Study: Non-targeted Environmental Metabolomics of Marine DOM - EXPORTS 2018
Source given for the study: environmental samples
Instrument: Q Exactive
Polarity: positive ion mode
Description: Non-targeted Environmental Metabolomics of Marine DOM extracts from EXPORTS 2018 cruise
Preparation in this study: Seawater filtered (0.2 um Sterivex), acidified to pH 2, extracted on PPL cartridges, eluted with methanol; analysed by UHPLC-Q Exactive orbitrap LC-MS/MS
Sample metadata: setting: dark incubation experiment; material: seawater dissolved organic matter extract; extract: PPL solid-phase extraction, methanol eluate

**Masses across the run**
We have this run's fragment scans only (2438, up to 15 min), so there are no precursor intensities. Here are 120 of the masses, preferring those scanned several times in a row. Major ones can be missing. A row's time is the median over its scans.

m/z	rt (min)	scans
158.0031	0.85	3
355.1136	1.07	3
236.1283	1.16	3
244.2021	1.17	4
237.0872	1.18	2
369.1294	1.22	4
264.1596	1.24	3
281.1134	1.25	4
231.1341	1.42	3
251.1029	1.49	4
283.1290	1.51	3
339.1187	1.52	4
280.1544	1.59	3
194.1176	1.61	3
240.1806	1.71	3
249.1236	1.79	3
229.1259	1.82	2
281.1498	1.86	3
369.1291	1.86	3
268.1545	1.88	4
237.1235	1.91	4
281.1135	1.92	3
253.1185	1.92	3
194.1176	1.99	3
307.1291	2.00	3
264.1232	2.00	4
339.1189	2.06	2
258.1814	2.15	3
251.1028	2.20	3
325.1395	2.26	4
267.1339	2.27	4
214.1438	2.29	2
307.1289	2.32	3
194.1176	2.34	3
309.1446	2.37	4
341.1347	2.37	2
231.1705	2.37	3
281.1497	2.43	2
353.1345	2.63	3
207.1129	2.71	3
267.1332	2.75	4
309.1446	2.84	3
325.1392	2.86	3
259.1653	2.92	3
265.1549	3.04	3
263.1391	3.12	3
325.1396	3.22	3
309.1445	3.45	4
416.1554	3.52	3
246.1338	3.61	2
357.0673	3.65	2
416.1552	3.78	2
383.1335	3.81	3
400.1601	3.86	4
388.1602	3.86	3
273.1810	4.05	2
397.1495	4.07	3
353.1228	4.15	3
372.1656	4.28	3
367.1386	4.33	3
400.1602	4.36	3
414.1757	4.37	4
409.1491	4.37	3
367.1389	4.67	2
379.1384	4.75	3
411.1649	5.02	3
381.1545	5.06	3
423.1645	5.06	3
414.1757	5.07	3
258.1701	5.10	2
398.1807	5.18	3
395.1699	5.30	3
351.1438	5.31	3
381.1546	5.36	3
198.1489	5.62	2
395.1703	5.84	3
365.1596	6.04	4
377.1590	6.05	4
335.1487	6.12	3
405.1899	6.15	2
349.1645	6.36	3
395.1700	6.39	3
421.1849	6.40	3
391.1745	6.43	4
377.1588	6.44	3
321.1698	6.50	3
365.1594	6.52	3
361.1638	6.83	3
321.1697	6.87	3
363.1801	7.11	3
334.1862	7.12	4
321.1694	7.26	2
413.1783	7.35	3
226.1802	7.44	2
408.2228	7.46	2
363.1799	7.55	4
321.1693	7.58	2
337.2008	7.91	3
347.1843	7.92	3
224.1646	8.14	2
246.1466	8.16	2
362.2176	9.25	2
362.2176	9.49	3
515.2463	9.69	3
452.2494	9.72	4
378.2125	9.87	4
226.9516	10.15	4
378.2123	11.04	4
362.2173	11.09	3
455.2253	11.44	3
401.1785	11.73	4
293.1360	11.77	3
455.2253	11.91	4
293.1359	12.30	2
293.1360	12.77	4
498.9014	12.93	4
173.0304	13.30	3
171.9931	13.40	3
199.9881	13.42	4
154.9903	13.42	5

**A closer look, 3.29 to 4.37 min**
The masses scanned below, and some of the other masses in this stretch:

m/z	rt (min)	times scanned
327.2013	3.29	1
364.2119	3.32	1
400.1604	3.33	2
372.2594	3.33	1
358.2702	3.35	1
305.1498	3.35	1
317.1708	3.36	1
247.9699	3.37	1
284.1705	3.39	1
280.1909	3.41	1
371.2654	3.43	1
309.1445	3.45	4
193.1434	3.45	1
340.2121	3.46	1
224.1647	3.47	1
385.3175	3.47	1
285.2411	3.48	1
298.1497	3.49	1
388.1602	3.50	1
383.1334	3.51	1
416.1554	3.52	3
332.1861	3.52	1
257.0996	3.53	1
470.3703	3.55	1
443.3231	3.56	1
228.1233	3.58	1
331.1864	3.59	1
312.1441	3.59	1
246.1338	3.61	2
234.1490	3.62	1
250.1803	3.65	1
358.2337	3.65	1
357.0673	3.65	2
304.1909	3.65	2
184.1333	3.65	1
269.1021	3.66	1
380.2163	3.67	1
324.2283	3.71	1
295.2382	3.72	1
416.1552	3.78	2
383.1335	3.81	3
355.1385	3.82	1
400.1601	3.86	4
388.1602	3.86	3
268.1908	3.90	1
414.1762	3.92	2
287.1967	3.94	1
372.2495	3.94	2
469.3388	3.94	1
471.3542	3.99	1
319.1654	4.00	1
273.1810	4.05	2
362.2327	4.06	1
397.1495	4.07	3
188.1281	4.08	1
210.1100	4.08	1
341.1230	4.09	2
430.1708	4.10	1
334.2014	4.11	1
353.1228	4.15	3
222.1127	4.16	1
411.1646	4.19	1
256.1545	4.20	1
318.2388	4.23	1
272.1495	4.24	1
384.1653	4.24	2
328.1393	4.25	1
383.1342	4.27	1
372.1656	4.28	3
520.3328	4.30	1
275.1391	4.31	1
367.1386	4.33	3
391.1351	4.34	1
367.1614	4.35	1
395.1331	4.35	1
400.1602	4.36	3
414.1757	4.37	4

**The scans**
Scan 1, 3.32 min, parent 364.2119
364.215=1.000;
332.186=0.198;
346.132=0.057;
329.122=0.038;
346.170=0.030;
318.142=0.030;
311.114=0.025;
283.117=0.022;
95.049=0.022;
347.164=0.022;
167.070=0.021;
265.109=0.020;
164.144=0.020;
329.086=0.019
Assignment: Precursor loses CH4O to 332.186. Small ions: 95.049 C6H7O+. Tentative formulas, best first: C20H30NO5+ 0.34. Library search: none.

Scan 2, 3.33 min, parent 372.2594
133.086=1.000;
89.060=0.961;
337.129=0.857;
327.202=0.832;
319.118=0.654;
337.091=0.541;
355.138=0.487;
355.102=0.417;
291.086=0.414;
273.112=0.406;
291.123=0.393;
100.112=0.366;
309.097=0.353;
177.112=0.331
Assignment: Composition C16H38NO8+; not identified further. This scan alone may not settle the call. Some main peaks are unassigned, so the spectrum may be mixed.

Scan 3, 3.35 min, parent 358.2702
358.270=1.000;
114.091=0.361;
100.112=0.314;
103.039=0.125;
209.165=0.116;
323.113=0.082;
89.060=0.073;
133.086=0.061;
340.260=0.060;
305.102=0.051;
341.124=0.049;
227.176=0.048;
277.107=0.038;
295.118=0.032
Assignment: Tentatively 6-[6-(6-aminohexanoylamino)hexanoylamino]hexanoic acid, NCCCCCC(=O)NCCCCCC(=O)NCCCCCC(=O)O or a related isomer (C18H35N3O4, [M+H]+). Class: Fatty Acyls.
Possible structures for C18H35N3O4 [M+H]+ (probability):
6-[6-(6-aminohexanoylamino)hexanoylamino]hexanoic acid, NCCCCCC(=O)NCCCCCC(=O)NCCCCCC(=O)O (0.10)
not listed (0.90)
Peak assignments:
m/z 100.112 C6H14N+
m/z 103.039 C4H7O3+
m/z 114.091 C6H12NO+
m/z 209.165 C12H21N2O+ loss of C6H15NO3
m/z 227.176 C12H23N2O2+ loss of C6H13NO2
m/z 340.260 C18H34N3O3+ loss of H2O
m/z 358.270 precursor

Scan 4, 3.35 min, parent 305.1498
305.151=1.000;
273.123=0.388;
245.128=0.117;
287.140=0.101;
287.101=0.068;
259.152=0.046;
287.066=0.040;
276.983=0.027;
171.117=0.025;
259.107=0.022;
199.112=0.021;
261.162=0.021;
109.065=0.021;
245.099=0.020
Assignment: C16H21N2O4+; most likely C16H20N2O4 as [M+H]+. No structure assigned.
Possible structures for C16H20N2O4 [M+H]+ (probability):
Tomaymycin, CC=C1CC2C(OC)Nc3cc(O)c(OC)cc3C(=O)N2C1 (0.42)
not listed (0.58)
Peak assignments:
m/z 109.065 C7H9O+ loss of C9H12N2O3
m/z 171.117 C13H15+ loss of C3H6N2O4
m/z 199.112 C14H15O+ loss of C2H6N2O3
m/z 245.128 C14H17N2O2+ loss of C2H4O2
m/z 273.123 C15H17N2O3+ loss of CH4O
m/z 287.140 C16H19N2O3+ loss of H2O
m/z 305.151 precursor

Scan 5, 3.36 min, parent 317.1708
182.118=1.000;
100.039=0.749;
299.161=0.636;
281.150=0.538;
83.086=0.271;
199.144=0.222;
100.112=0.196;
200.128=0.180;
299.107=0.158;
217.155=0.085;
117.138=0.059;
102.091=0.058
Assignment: [M+H]+ of C14H24N2O6, probably O=C(O)CCC(=O)NCCCCCCNC(=O)CCC(=O)O. Class: Carboxylic acids and derivatives.
Possible structures for C14H24N2O6 [M+H]+ (probability):
O=C(O)CCC(=O)NCCCCCCNC(=O)CCC(=O)O (0.71)
not listed (0.29)
Peak assignments:
m/z 83.086 C6H11+
m/z 100.039 C4H6NO2+
m/z 100.112 C6H14N+
m/z 102.091 C5H12NO+
m/z 117.138 C6H17N2+
m/z 182.118 C10H16NO2+ loss of C4H9NO4
m/z 199.144 C10H19N2O2+ loss of C4H6O4
m/z 200.128 C10H18NO3+ from *CCCCCCNC(=O)CCC(=O)O
m/z 217.155 C10H21N2O3+ from *NCCCCCCNC(=O)CCC(=O)O
m/z 281.150 C14H21N2O4+ loss of 2 H2O
m/z 299.161 C14H23N2O5+ loss of H2O

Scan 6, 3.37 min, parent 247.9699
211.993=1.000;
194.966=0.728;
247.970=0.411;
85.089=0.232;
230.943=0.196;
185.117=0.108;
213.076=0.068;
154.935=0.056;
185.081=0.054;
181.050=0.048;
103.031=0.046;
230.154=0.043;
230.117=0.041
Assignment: Precursor loses NH3 to 230.943, HCl to 211.993. No confident formula. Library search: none.

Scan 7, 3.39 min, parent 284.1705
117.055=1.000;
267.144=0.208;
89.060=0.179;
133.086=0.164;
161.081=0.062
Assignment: [M+NH4]+ of C11H22O7; best candidate, uncertain: COC(=O)COCCOCCOCCOCCO. Class: Carboxylic acids and derivatives.
Possible structures for C11H22O7 [M+NH4]+ (probability):
COC(=O)COCCOCCOCCOCCO (0.69)
not listed (0.31)
Peak assignments:
m/z 89.060 C4H9O2+ loss of C7H17NO5
m/z 117.055 C5H9O3+
m/z 133.086 C6H13O3+ loss of C5H13NO4
m/z 267.144 C11H23O7+ loss of NH3

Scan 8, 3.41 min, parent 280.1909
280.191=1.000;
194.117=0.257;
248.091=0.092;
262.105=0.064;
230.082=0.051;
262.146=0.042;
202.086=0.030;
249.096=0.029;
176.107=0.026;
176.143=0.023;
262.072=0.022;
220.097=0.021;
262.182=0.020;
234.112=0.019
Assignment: Tentative composition C16H26NO3+.

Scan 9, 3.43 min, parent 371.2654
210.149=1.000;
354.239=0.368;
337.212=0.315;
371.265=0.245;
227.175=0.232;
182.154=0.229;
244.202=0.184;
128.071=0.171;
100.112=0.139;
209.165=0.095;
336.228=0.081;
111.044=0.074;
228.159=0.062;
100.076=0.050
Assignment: Composition C18H35N4O4+; not identified further.
Peak assignments:
m/z 100.076 C5H10NO+
m/z 100.112 C6H14N+
m/z 111.044 C6H7O2+
m/z 128.071 C6H10NO2+
m/z 182.154 C11H20NO+ loss of C7H15N3O3
m/z 209.165 C12H21N2O+ loss of C6H14N2O3
m/z 210.149 C12H20NO2+ loss of C6H15N3O2
m/z 227.175 C12H23N2O2+ loss of C6H12N2O2
m/z 228.159 C12H22NO3+ loss of C6H13N3O
m/z 244.202 C12H26N3O2+ loss of C6H9NO2
m/z 336.228 C18H30N3O3+ loss of H2O + NH3
m/z 354.239 C18H32N3O4+ loss of NH3
m/z 371.265 precursor

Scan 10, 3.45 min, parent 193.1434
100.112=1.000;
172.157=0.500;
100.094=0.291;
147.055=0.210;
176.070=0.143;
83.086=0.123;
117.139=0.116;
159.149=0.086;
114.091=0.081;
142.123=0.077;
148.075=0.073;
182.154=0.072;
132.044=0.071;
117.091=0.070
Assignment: Composition C9H21O4+; not identified further. This scan alone may not settle the call. Some main peaks are unassigned, so the spectrum may be mixed.

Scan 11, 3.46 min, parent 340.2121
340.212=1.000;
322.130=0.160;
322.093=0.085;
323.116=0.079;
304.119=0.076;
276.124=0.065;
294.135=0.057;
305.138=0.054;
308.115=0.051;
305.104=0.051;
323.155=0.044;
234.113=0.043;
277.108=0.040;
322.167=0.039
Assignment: Tentative composition C18H30NO5+. This scan alone may not settle the call.

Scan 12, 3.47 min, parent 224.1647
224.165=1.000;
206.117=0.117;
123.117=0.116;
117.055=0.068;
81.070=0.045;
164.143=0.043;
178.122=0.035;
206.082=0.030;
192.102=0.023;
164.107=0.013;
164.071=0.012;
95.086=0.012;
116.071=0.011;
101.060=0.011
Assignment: Tentative composition C13H22NO2+.
Peak assignments:
m/z 81.070 C6H9+ loss of C7H13NO2
m/z 95.086 C7H11+ loss of C6H11NO2
m/z 101.060 C5H9O2+ loss of C8H13N
m/z 116.071 C5H10NO2+ loss of C8H12
m/z 123.117 C9H15+ loss of C4H7NO2
m/z 164.107 C10H14NO+ loss of C3H8O
m/z 164.143 C11H18N+ loss of C2H4O2
m/z 178.122 C11H16NO+ loss of C2H6O
m/z 224.165 precursor

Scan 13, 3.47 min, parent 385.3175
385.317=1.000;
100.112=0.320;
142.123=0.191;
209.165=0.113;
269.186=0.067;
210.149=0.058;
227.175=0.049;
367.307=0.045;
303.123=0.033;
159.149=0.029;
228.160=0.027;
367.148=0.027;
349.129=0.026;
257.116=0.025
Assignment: C20H41N4O3+; most likely C20H40N4O3 as [M+H]+. No structure assigned. Class: Carboxylic acids and derivatives.
Possible structures for C20H40N4O3 [M+H]+ (probability):
CC(=O)NCCCCCCNC(=O)CCCCC(=O)NCCCCCCN (in silico) (0.19)
not listed (0.81)
Peak assignments:
m/z 100.112 C6H14N+
m/z 142.123 C8H16NO+
m/z 159.149 C8H19N2O+
m/z 209.165 C12H21N2O+ loss of C8H20N2O2
m/z 210.149 C12H20NO2+ loss of C8H21N3O
m/z 227.175 C12H23N2O2+ loss of C8H18N2O
m/z 228.160 C12H22NO3+ loss of C8H19N3
m/z 269.186 C14H25N2O3+ loss of C6H16N2
m/z 367.307 C20H39N4O2+ loss of H2O
m/z 385.317 precursor

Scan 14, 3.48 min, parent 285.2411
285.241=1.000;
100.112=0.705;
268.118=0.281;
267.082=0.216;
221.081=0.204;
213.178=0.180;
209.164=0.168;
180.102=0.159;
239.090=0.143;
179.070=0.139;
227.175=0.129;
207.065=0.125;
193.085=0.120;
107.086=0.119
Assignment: No confident formula. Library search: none.

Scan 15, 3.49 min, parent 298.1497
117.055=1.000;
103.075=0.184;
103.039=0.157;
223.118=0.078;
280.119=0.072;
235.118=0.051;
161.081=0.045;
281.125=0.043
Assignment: [M+NH4]+ of C11H20O8; best candidate, uncertain: COC(=O)COCCOCCOCCOCC(=O)O. Class: Carboxylic acids and derivatives.
Possible structures for C11H20O8 [M+NH4]+ (probability):
COC(=O)COCCOCCOCCOCC(=O)O (0.56)
not listed (0.44)
Peak assignments:
m/z 103.039 C4H7O3+ loss of C7H17NO5
m/z 103.075 C5H11O2+ loss of C6H13NO6
m/z 117.055 C5H9O3+ loss of C6H15NO5
m/z 161.081 C7H13O4+ loss of C4H11NO4
m/z 223.118 C9H19O6+ loss of C2H5NO2
m/z 235.118 C10H19O6+ loss of CH5NO2

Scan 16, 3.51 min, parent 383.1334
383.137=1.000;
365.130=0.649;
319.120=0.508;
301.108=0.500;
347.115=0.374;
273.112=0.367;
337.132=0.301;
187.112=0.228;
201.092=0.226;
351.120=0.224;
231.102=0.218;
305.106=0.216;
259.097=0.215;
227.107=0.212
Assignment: No confident formula. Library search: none.

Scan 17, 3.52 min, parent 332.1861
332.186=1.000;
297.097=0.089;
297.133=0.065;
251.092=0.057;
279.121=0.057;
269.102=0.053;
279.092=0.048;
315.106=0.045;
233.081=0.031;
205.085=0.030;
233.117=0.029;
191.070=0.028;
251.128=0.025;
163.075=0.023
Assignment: Tentative composition C19H26NO4+. May be an in-source fragment.
Peak assignments:
m/z 163.075 C10H11O2+ loss of C9H15NO2
m/z 191.070 C11H11O3+ loss of C8H15NO
m/z 233.081 C13H13O4+ loss of C6H13N
m/z 233.117 C14H17O3+ loss of C5H9NO
m/z 251.128 C14H19O4+ loss of C5H7N
m/z 332.186 precursor

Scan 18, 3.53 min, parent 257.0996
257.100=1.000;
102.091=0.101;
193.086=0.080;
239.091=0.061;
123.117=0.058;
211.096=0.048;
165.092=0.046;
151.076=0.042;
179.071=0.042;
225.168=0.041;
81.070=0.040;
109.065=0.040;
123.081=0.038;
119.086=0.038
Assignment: C10H18NaO6+; most likely C10H18O6 as [M+Na]+. No structure assigned. This ion alone may not settle the call.
Peak assignments:
m/z 81.070 C6H9+ loss of C4H9NaO6
m/z 109.065 C7H9O+
m/z 119.086 C9H11+
m/z 151.076 C9H11O2+
m/z 165.092 C10H13O2+
m/z 179.071 C10H11O3+
m/z 257.100 precursor

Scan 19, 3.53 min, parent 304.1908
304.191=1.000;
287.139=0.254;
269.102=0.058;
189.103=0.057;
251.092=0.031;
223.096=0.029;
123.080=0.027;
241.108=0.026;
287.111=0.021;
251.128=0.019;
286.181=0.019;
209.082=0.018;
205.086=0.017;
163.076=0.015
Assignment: Tentative composition C18H26NO3+.

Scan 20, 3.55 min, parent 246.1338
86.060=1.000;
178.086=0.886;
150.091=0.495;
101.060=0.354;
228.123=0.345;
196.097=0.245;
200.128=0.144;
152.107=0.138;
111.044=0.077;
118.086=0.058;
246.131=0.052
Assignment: C11H20NO5+; most likely C11H19NO5 as [M+H]+. No structure assigned. Class: Carboxylic acids and derivatives.
Possible structures for C11H19NO5 [M+H]+ (probability):
6-[(4-methoxy-4-oxobutyl)amino]-6-oxohexanoic acid, COC(=O)CCCNC(=O)CCCCC(=O)O (0.17)
not listed (0.83)
Peak assignments:
m/z 86.060 C4H8NO+ loss of C7H12O4
m/z 101.060 C5H9O2+ loss of C6H11NO3
m/z 111.044 C6H7O2+ loss of C5H13NO3
m/z 118.086 C5H12NO2+ loss of C6H8O3
m/z 150.091 C9H12NO+
m/z 152.107 C9H14NO+ loss of C2H6O4
m/z 178.086 C10H12NO2+
m/z 196.097 C10H14NO3+
m/z 200.128 C10H18NO3+ loss of CH2O2
m/z 228.123 C11H18NO4+ loss of H2O

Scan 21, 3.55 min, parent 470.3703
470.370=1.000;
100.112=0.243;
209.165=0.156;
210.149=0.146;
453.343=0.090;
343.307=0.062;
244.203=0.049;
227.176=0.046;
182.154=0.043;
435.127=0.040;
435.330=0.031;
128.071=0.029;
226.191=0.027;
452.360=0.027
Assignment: C24H48N5O4+; most likely C24H47N5O4 as [M+H]+. No structure assigned.
Peak assignments:
m/z 100.112 C6H14N+
m/z 128.071 C6H10NO2+
m/z 182.154 C11H20NO+
m/z 209.165 C12H21N2O+
m/z 210.149 C12H20NO2+
m/z 226.191 C12H24N3O+
m/z 227.176 C12H23N2O2+
m/z 244.203 C12H26N3O2+
m/z 343.307 C18H39N4O2+ loss of C6H9NO2
m/z 452.360 C24H46N5O3+ loss of H2O
m/z 453.343 C24H45N4O4+ loss of NH3
m/z 470.370 precursor

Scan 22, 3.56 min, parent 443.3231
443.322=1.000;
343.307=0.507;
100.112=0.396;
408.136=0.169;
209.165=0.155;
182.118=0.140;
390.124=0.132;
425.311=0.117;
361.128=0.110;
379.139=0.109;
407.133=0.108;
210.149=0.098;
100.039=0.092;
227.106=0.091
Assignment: C22H43N4O5+; most likely C22H42N4O5 as [M+H]+. No structure assigned. This scan alone may not settle the call.
Possible structures for C22H42N4O5 [M+H]+ (probability):
NCCCCCCNC(=O)CCCCC(=O)NCCCCCCNC(=O)CCC(=O)O (in silico) (0.13)
not listed (0.87)
Peak assignments:
m/z 100.039 C4H6NO2+
m/z 100.112 C6H14N+
m/z 182.118 C10H16NO2+
m/z 209.165 C12H21N2O+
m/z 210.149 C12H20NO2+
m/z 227.106 C13H13N3O+•
m/z 343.307 C18H39N4O2+ loss of C4H4O3
m/z 443.322 precursor

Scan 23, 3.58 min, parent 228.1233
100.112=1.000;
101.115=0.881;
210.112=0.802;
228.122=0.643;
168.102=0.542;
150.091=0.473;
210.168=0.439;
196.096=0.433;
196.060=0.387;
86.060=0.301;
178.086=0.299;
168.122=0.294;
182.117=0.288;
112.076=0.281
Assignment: Composition C11H18NO4+; not identified further.
Peak assignments:
m/z 86.060 C4H8NO+ loss of C7H10O3
m/z 100.112 C6H14N+ loss of C5H4O4
m/z 112.076 C6H10NO+ loss of C5H8O3
m/z 150.091 C9H12NO+ loss of C2H6O3
m/z 168.102 C9H14NO2+ loss of C2H4O2
m/z 178.086 C10H12NO2+
m/z 182.117 C10H16NO2+ loss of CH2O2
m/z 196.096 C10H14NO3+ loss of CH4O
m/z 210.112 C11H16NO3+ loss of H2O
m/z 228.122 precursor

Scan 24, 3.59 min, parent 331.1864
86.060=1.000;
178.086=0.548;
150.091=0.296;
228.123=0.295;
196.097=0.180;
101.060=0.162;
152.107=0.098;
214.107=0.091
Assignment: C15H27N2O6+; most likely C15H26N2O6 as [M+H]+. No structure assigned. Class: Carboxylic acids and derivatives.
Possible structures for C15H26N2O6 [M+H]+ (probability):
O=C(O)CCCNC(=O)CCCCCC(=O)NCCCC(=O)O (0.10)
not listed (0.90)
Peak assignments:
m/z 86.060 C4H8NO+
m/z 101.060 C5H9O2+
m/z 150.091 C9H12NO+ loss of C6H15NO5
m/z 152.107 C9H14NO+ loss of C6H13NO5
m/z 178.086 C10H12NO2+
m/z 196.097 C10H14NO3+ loss of C5H13NO3
m/z 214.107 C10H16NO4+ loss of C5H11NO2
m/z 228.123 C11H18NO4+ loss of C4H9NO2

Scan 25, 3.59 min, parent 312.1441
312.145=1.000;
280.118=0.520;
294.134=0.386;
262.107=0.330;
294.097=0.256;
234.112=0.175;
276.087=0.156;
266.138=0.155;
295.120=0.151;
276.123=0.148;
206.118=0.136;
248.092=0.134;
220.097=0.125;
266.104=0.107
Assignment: C15H22NO6+; most likely C15H21NO6 as [M+H]+. No structure assigned.
Peak assignments:
m/z 206.118 C12H16NO2+ loss of C3H6O4
m/z 220.097 C12H14NO3+ loss of C3H8O3
m/z 234.112 C13H16NO3+ loss of C2H6O3
m/z 248.092 C13H14NO4+
m/z 262.107 C14H16NO4+
m/z 276.123 C15H18NO4+ loss of 2 H2O
m/z 280.118 C14H18NO5+ loss of CH4O
m/z 294.134 C15H20NO5+ loss of H2O
m/z 312.145 precursor

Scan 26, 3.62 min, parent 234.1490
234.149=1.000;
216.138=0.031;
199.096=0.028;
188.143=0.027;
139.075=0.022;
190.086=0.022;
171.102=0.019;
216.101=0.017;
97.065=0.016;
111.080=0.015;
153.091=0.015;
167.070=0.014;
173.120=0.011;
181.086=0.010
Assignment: Composition C14H20NO2+; not identified further.
Peak assignments:
m/z 97.065 C6H9O+ loss of C8H11NO
m/z 111.080 C7H11O+ loss of C7H9NO
m/z 139.075 C8H11O2+ loss of C6H9N
m/z 153.091 C9H13O2+ loss of C5H7N
m/z 173.120 C12H15N+•
m/z 188.143 C13H18N+ loss of CH2O2
m/z 190.086 C11H12NO2+ loss of C3H8
m/z 216.138 C14H18NO+ loss of H2O
m/z 234.149 precursor

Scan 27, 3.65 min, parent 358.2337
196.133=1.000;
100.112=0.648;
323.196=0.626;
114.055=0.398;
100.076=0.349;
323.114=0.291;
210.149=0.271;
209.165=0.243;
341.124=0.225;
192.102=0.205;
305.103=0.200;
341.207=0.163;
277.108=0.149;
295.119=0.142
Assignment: C17H32N3O5+; most likely C17H31N3O5 as [M+H]+. No structure assigned.
Peak assignments:
m/z 100.076 C5H10NO+
m/z 100.112 C6H14N+
m/z 114.055 C5H8NO2+
m/z 192.102 C11H14NO2+
m/z 196.133 C11H18NO2+ loss of C6H14N2O3
m/z 209.165 C12H21N2O+ loss of C5H11NO4
m/z 210.149 C12H20NO2+ loss of C5H12N2O3
m/z 323.196 C17H27N2O4+ loss of H2O + NH3
m/z 341.207 C17H29N2O5+ loss of NH3

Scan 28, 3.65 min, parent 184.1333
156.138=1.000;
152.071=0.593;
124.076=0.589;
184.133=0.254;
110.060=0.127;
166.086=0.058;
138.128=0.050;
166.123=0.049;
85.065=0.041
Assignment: Composition C10H18NO2+; not identified further.
Peak assignments:
m/z 85.065 C5H9O+ loss of C5H9NO
m/z 110.060 C6H8NO+ loss of C4H10O
m/z 124.076 C7H10NO+ loss of C3H8O
m/z 138.128 C9H16N+ loss of CH2O2
m/z 156.138 C9H18NO+ loss of CO
m/z 166.123 C10H16NO+ loss of H2O
m/z 184.133 precursor

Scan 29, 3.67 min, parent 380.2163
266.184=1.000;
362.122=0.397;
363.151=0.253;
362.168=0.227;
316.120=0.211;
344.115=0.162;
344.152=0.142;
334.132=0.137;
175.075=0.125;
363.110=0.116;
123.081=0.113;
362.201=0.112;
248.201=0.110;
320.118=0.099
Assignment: Elutes with scan 27, and together they fit one molecule, C17H31N3O5, as [M+H]+ there and [M+Na]+ here. Without that clue: No confident formula. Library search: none.

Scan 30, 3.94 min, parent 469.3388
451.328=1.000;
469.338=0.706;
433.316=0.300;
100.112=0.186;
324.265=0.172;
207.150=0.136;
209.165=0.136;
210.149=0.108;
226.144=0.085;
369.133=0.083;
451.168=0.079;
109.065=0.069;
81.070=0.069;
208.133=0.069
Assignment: Tentative composition C24H45N4O5+.
Peak assignments:
m/z 81.070 C6H9+
m/z 100.112 C6H14N+
m/z 109.065 C7H9O+
m/z 207.150 C12H19N2O+
m/z 208.133 C12H18NO2+
m/z 209.165 C12H21N2O+
m/z 210.149 C12H20NO2+
m/z 226.144 C12H20NO3+
m/z 324.265 C18H34N3O2+ loss of C6H11NO3
m/z 451.328 C24H43N4O4+ loss of H2O
m/z 469.338 precursor

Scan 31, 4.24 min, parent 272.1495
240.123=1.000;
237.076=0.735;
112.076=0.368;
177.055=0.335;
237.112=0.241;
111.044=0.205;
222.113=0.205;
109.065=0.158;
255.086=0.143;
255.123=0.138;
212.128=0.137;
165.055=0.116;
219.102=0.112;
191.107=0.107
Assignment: C13H22NO5+; most likely C13H21NO5 as [M+H]+. No structure assigned.
Peak assignments:
m/z 109.065 C7H9O+ loss of C6H13NO4
m/z 111.044 C6H7O2+ loss of C7H15NO3
m/z 112.076 C6H10NO+ loss of C7H12O4
m/z 177.055 C10H9O3+
m/z 191.107 C12H15O2+
m/z 212.128 C11H18NO3+ loss of C2H4O2
m/z 219.102 C13H15O3+ loss of 2 H2O + NH3
m/z 222.113 C12H16NO3+
m/z 237.112 C13H17O4+ loss of H2O + NH3
m/z 240.123 C12H18NO4+ loss of CH4O
m/z 255.123 C13H19O5+ loss of NH3

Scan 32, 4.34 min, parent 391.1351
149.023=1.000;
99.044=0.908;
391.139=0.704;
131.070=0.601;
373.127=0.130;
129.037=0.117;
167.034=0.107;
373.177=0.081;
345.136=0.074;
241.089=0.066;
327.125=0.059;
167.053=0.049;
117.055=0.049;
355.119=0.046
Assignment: Small ions: 131.070 C6H11O3+, 99.044 C5H7O2+. No confident formula. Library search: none.

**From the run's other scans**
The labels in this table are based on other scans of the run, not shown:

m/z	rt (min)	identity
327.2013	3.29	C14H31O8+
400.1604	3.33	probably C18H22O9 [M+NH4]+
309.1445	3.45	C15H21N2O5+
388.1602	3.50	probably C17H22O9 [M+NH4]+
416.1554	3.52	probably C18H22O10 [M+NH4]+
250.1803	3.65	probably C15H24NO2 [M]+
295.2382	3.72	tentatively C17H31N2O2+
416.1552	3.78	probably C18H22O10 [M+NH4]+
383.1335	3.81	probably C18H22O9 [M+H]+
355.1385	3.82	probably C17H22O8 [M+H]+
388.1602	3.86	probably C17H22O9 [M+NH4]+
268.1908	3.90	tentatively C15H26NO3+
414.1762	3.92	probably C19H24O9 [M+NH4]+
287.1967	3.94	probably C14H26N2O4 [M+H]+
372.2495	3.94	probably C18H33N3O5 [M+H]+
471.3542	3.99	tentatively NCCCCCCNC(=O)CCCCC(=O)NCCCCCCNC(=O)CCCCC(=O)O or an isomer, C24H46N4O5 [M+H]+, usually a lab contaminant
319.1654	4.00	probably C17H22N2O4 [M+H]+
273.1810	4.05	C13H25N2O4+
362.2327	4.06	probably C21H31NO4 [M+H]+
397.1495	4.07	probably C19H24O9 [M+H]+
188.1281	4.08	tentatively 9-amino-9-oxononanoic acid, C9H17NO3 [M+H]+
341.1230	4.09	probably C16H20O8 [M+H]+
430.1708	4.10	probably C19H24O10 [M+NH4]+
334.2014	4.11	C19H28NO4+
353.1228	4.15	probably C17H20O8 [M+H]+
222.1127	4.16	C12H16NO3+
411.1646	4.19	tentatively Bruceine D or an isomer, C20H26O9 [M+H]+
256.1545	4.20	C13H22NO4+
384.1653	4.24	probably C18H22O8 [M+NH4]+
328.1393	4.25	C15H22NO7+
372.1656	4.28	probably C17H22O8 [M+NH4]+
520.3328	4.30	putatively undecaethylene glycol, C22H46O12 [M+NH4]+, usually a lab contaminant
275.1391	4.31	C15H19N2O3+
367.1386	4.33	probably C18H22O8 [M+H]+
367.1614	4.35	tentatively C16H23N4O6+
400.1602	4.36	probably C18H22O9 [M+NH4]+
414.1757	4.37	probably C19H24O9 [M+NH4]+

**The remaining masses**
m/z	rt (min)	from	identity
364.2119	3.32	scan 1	unassigned
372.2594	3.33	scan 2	probably C16H38NO8+ (the spectrum may be mixed)
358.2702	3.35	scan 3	tentatively 6-[6-(6-aminohexanoylamino)hexanoylamino]hexanoic acid or an isomer, C18H35N3O4 [M+H]+, usually a lab contaminant
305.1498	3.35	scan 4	probably C16H20N2O4 [M+H]+
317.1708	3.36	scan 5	likely O=C(O)CCC(=O)NCCCCCCNC(=O)CCC(=O)O, C14H24N2O6 [M+H]+, usually a lab contaminant
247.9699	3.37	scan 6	unassigned
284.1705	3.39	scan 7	tentatively COC(=O)COCCOCCOCCOCCO, C11H22O7 [M+NH4]+, usually a lab contaminant
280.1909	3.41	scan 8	tentatively C16H26NO3+
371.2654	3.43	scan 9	C18H35N4O4+
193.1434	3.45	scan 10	probably C9H21O4+ (the spectrum may be mixed)
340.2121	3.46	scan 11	tentatively C18H30NO5+
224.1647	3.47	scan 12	tentatively C13H22NO2+
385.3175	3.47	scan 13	probably C20H40N4O3 [M+H]+
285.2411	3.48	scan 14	unassigned
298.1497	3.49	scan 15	tentatively COC(=O)COCCOCCOCCOCC(=O)O, C11H20O8 [M+NH4]+, usually a lab contaminant
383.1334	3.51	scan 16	unassigned
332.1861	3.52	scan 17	tentatively C19H26NO4+
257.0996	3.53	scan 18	probably C10H18O6 [M+Na]+
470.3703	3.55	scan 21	probably C24H47N5O4 [M+H]+
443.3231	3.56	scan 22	probably C22H42N4O5 [M+H]+
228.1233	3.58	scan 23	C11H18NO4+
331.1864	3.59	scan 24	probably C15H26N2O6 [M+H]+
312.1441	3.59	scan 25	probably C15H21NO6 [M+H]+
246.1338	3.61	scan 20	probably C11H19NO5 [M+H]+
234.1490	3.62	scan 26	C14H20NO2+
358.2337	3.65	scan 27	probably C17H31N3O5 [M+H]+
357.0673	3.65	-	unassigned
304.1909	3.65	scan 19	tentatively C18H26NO3+
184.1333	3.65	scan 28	C10H18NO2+
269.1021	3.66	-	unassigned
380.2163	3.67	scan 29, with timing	probably [M+Na]+ of the molecule that gives 358.2337 (C17H31N3O5)
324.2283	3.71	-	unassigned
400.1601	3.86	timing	probably [M+NH4]+ of the molecule that gives 383.1335 (C18H22O9)
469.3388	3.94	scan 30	tentatively C24H45N4O5+
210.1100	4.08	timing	probably [M+Na]+ of the molecule that gives 188.1281 (tentatively 9-amino-9-oxononanoic acid)
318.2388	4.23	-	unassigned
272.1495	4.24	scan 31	probably C13H21NO5 [M+H]+
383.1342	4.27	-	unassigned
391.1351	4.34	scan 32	unassigned
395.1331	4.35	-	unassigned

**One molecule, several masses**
- At 3.65 min, 2 masses probably come from one molecule, C17H31N3O5: 358.2337 [M+H]+ and 380.2163 [M+Na]+.
- At 3.81 min, 2 masses probably come from one molecule, C18H22O9: 383.1335 [M+H]+ and 400.1601 [M+NH4]+.
- At 4.08 min, 2 masses probably come from one molecule, tentatively 9-amino-9-oxononanoic acid (C9H17NO3): 188.1281 [M+H]+ and 210.1100 [M+Na]+.